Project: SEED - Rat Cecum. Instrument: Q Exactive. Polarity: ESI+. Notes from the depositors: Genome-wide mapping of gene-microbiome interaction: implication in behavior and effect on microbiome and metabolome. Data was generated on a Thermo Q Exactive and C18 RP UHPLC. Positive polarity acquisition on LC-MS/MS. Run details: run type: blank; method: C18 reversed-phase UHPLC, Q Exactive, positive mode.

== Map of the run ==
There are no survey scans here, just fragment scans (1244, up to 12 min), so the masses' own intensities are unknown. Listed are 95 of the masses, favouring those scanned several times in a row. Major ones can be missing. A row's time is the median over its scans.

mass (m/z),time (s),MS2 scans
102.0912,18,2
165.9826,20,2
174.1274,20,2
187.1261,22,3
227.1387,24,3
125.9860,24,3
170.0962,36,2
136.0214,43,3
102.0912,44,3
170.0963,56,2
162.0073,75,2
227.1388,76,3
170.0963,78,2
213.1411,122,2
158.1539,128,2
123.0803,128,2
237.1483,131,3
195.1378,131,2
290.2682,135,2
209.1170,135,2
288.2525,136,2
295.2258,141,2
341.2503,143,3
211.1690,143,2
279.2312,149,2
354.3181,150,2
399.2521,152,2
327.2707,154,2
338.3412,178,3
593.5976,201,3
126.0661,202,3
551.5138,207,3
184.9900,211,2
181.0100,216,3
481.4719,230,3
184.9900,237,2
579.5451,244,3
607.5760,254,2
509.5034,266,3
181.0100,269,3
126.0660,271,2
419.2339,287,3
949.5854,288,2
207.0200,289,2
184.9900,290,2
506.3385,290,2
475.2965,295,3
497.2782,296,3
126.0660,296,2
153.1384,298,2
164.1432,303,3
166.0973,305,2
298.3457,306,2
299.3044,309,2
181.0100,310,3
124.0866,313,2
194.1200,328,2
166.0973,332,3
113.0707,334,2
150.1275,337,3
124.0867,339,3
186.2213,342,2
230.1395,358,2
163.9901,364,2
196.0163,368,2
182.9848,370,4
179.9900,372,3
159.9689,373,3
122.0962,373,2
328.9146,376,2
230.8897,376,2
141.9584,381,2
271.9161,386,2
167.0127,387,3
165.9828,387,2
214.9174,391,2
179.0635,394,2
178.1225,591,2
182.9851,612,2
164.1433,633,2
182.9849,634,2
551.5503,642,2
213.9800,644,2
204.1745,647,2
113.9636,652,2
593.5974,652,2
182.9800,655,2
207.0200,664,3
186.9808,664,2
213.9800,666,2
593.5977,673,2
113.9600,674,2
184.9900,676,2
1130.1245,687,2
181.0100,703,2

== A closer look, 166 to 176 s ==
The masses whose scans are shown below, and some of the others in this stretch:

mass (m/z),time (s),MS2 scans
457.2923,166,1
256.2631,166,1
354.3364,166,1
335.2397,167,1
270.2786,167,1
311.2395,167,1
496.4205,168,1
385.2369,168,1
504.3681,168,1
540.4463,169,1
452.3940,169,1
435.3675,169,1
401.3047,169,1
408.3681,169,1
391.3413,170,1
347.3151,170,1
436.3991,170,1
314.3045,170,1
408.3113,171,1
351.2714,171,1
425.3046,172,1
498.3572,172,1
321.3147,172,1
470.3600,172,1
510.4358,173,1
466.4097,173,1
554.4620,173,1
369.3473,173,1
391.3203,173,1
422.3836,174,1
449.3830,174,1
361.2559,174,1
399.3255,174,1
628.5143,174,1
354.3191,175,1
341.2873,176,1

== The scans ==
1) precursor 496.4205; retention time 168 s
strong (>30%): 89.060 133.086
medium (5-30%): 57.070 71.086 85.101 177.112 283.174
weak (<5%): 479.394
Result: Assigned product ions: 283.174 C12H27O7+, 85.101 C6H13+, 71.086 C5H11+, 57.070 C4H9+. C26H58NO7+; most likely C26H54O7 as [M+NH4]+. No structure assigned. Class: Organooxygen compounds.
Possible structures for C26H54O7 [M+NH4]+ (probability): 3,6,9,12,15,18-Hexaoxadotriacontan-1-ol, CCCCCCCCCCCCCCOCCOCCOCCOCCOCCOCCO, p=53%; none of these, p=47%

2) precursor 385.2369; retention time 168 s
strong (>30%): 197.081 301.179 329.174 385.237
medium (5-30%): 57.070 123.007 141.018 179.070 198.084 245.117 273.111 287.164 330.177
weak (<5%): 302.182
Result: Fragment formulas: 329.174 C20H25O4+, 197.081 C10H13O4+. Composition C24H33O4+; not identified further.

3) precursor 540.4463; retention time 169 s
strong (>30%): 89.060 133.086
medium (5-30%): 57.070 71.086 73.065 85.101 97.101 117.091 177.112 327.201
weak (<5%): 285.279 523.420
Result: Fragments: 85.101 C6H13+, 71.086 C5H11+, 57.070 C4H9+. [M+NH4]+ of C28H58O8; a weak lead is CCCCCCCCCCCCCCOCCOCCOCCOCCOCCOCCOCCO or something close to it. Class: Organooxygen compounds.

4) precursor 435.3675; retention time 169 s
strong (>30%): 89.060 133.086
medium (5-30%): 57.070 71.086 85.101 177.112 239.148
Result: Assigned ions: 239.148 C10H23O6+, 85.101 C6H13+, 71.086 C5H11+, 57.070 C4H9+. [M+H]+ of C24H50O6; a weak lead is CCCCCCCCCCCCCCOCCOCCOCCOCCOCCO or something close to it. Class: Organooxygen compounds.

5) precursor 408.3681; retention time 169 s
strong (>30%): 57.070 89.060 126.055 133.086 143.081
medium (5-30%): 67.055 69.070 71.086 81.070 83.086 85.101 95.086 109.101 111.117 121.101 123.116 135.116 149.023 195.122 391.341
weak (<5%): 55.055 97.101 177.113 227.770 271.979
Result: Composition C22H50NO5+; not identified further. This ion alone may not settle the call.

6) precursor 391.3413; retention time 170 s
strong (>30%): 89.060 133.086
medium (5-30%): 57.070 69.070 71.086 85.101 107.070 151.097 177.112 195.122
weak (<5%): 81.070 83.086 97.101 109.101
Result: Assigned ions: 195.122 C8H19O5+, 151.097 C6H15O4+, 107.070 C4H11O3+, 85.101 C6H13+, 71.086 C5H11+, 57.070 C4H9+. Composition C22H47O5+; not identified further. Class: Organooxygen compounds.

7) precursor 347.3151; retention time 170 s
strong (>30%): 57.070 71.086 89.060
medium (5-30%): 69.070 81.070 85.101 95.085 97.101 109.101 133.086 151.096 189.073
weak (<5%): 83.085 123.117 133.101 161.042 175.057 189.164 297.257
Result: Assigned product ions: 151.096 C6H15O4+, 71.086 C5H11+, 57.070 C4H9+. [M+H]+ of C20H42O4; a weak lead is 2-[2-(2-tetradecoxyethoxy)ethoxy]ethanol, CCCCCCCCCCCCCCOCCOCCOCCO or something close to it. Class: Organooxygen compounds.

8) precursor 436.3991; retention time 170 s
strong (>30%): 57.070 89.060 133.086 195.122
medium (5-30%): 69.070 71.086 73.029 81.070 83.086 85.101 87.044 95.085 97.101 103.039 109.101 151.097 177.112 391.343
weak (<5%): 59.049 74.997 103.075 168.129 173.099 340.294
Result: Assigned ions: 195.122 C8H19O5+, 85.101 C6H13+, 81.070 C6H9+, 73.029 C3H5O2+, 71.086 C5H11+, 57.070 C4H9+. C24H54NO5+; most likely C24H50O5 as [M+NH4]+. No structure assigned. Class: Organooxygen compounds.
Possible structures for C24H50O5 [M+NH4]+ (probability): 2-[2-[2-(2-hexadecoxyethoxy)ethoxy]ethoxy]ethanol, CCCCCCCCCCCCCCCCOCCOCCOCCOCCO, p=49%; none of these, p=51%

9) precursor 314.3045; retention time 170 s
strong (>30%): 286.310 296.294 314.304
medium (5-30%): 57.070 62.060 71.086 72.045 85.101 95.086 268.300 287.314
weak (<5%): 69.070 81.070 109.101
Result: Fragments: 296.294 C19H38NO+, 286.310 C18H40NO+, 95.086 C7H11+, 72.045 C3H6NO+, 71.086 C5H11+, 57.070 C4H9+. C19H40NO2+; most likely C19H39NO2 as [M+H]+. No structure assigned.

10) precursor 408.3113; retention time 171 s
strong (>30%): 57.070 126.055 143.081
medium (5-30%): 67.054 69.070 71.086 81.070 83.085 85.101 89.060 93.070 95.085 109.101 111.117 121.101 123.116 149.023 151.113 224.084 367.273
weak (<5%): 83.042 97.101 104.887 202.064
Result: Small ions: 143.081 C6H11N2O2+, 126.055 C6H8NO2+, 109.101 C8H13+, 71.086 C5H11+, 57.070 C4H9+.

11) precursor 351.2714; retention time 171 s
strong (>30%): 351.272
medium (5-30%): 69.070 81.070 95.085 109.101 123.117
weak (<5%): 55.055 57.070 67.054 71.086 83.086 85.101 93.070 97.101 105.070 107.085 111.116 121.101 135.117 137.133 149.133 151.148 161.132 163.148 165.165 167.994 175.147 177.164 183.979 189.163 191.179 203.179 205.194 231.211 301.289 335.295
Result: Small ions: 123.117 C9H15+, 109.101 C8H13+, 95.085 C7H11+, 81.070 C6H9+, 69.070 C5H9+. Ranked ion formulas (unconfirmed): C22H39OS+, score 0.34.

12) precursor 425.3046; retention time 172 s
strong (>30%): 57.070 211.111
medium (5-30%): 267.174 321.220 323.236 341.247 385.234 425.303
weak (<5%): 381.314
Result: Tentative composition C28H41O3+.

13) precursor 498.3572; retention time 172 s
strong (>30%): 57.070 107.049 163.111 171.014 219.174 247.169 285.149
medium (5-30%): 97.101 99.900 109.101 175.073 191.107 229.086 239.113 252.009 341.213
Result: Assigned ions: 285.149 C18H21O3+, 163.111 C11H15O+, 107.049 C7H7O+. C31H48NO4+; most likely C31H44O4 as [M+NH4]+. No structure assigned.

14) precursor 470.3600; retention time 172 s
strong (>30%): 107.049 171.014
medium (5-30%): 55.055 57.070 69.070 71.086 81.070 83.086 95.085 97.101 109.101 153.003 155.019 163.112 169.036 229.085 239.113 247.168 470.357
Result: Small ions: 163.112 C11H15O+, 107.049 C7H7O+, 95.085 C7H11+, 69.070 C5H9+, 57.070 C4H9+.

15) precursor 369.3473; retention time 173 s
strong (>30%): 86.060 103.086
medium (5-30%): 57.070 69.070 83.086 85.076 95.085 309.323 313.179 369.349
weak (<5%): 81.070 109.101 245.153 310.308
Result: Peaks explained: 103.086 C4H11N2O+, 86.060 C4H8NO+, 85.076 C4H9N2+, 57.070 C4H9+. C22H45N2O2+; most likely C22H44N2O2 as [M+H]+. No structure assigned.
Possible structures for C22H44N2O2 [M+H]+ (probability): CCCCCCCCCCCCCCCCCC(=O)NCCNC(C)=O (in silico), p=17%; none of these, p=83%

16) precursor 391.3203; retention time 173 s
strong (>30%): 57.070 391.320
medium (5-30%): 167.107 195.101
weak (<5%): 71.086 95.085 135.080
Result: Assigned product ions: 195.101 C11H15O3+, 167.107 C10H15O2+, 57.070 C4H9+. Composition C25H43O3+; not identified further.

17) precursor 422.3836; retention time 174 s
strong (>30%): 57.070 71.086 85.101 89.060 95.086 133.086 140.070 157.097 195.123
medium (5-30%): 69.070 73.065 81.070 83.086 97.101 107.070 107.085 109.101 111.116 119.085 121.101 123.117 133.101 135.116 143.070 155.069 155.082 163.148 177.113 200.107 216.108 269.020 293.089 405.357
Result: Losses from the precursor: NH3 to 405.357. Fragments: 195.123 C8H19O5+, 71.086 C5H11+. C23H52NO5+; most likely C23H48O5 as [M+NH4]+. No structure assigned.
Possible structures for C23H48O5 [M+NH4]+ (probability): 2-[2-[2-(2-pentadecoxyethoxy)ethoxy]ethoxy]ethanol, CCCCCCCCCCCCCCCOCCOCCOCCOCCO, p=48%; none of these, p=52%

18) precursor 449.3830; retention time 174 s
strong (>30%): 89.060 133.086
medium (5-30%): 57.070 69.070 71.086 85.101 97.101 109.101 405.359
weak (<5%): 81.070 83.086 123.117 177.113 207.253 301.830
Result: Assigned product ions: 71.086 C5H11+, 57.070 C4H9+. [M+H]+ of C25H52O6; a weak lead is CCCCCCCCCCCCCCCOCCOCCOCCOCCOCCO or something close to it. Class: Organooxygen compounds.

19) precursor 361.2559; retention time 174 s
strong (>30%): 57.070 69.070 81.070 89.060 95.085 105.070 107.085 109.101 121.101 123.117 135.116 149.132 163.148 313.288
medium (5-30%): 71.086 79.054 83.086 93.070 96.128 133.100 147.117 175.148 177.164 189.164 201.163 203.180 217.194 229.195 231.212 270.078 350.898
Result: Small ions: 123.117 C9H15+, 121.101 C9H13+, 109.101 C8H13+, 95.085 C7H11+, 81.070 C6H9+. Ranked ion formulas (unconfirmed): C23H37OS+, score 0.13.

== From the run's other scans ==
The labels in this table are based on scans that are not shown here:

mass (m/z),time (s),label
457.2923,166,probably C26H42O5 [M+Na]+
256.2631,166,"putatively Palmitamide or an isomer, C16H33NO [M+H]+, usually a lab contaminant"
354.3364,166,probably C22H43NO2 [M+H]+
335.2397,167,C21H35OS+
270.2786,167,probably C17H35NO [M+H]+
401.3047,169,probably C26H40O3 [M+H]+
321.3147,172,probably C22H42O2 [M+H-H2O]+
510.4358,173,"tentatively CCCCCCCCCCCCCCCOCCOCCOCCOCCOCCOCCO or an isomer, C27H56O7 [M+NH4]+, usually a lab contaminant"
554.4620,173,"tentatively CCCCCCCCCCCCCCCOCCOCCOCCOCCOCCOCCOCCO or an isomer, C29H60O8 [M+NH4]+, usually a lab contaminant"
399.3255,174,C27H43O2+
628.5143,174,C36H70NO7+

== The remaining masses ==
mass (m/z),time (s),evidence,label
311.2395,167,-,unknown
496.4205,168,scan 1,probably C26H54O7 [M+NH4]+
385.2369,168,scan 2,C24H33O4+
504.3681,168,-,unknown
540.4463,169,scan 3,"tentatively CCCCCCCCCCCCCCOCCOCCOCCOCCOCCOCCOCCO or an isomer, C28H58O8 [M+NH4]+, usually a lab contaminant"
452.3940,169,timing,"probably [M+NH4]+ of the molecule that gives 435.3675 (tentatively CCCCCCCCCCCCCCOCCOCCOCCOCCOCCO or an isomer), usually a lab contaminant"
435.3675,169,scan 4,"tentatively CCCCCCCCCCCCCCOCCOCCOCCOCCOCCO or an isomer, C24H50O6 [M+H]+, usually a lab contaminant"
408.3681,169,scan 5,probably C22H50NO5+
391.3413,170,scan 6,C22H47O5+
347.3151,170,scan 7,"tentatively 2-[2-(2-tetradecoxyethoxy)ethoxy]ethanol or an isomer, C20H42O4 [M+H]+, usually a lab contaminant"
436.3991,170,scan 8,probably C24H50O5 [M+NH4]+
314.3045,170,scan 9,probably C19H39NO2 [M+H]+
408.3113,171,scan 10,unknown
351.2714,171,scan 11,unknown
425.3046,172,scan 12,tentatively C28H41O3+
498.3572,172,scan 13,probably C31H44O4 [M+NH4]+
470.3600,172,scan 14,unknown
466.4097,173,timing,"probably [M+NH4]+ of the molecule that gives 449.3830 (tentatively CCCCCCCCCCCCCCCOCCOCCOCCOCCOCCO or an isomer), usually a lab contaminant"
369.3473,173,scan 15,probably C22H44N2O2 [M+H]+
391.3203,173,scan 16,C25H43O3+
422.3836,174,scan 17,probably C23H48O5 [M+NH4]+
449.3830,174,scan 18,"tentatively CCCCCCCCCCCCCCCOCCOCCOCCOCCOCCO or an isomer, C25H52O6 [M+H]+, usually a lab contaminant"
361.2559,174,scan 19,unknown
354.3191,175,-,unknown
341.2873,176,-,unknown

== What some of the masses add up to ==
- At 169 s, 2 masses probably come from one molecule, tentatively CCCCCCCCCCCCCCOCCOCCOCCOCCOCCO or an isomer (C24H50O6), usually a lab contaminant: 435.3675 [M+H]+ and 452.3940 [M+NH4]+.
- At 174 s, 2 masses probably come from one molecule, tentatively CCCCCCCCCCCCCCCOCCOCCOCCOCCOCCO or an isomer (C25H52O6), usually a lab contaminant: 449.3830 [M+H]+ and 466.4097 [M+NH4]+.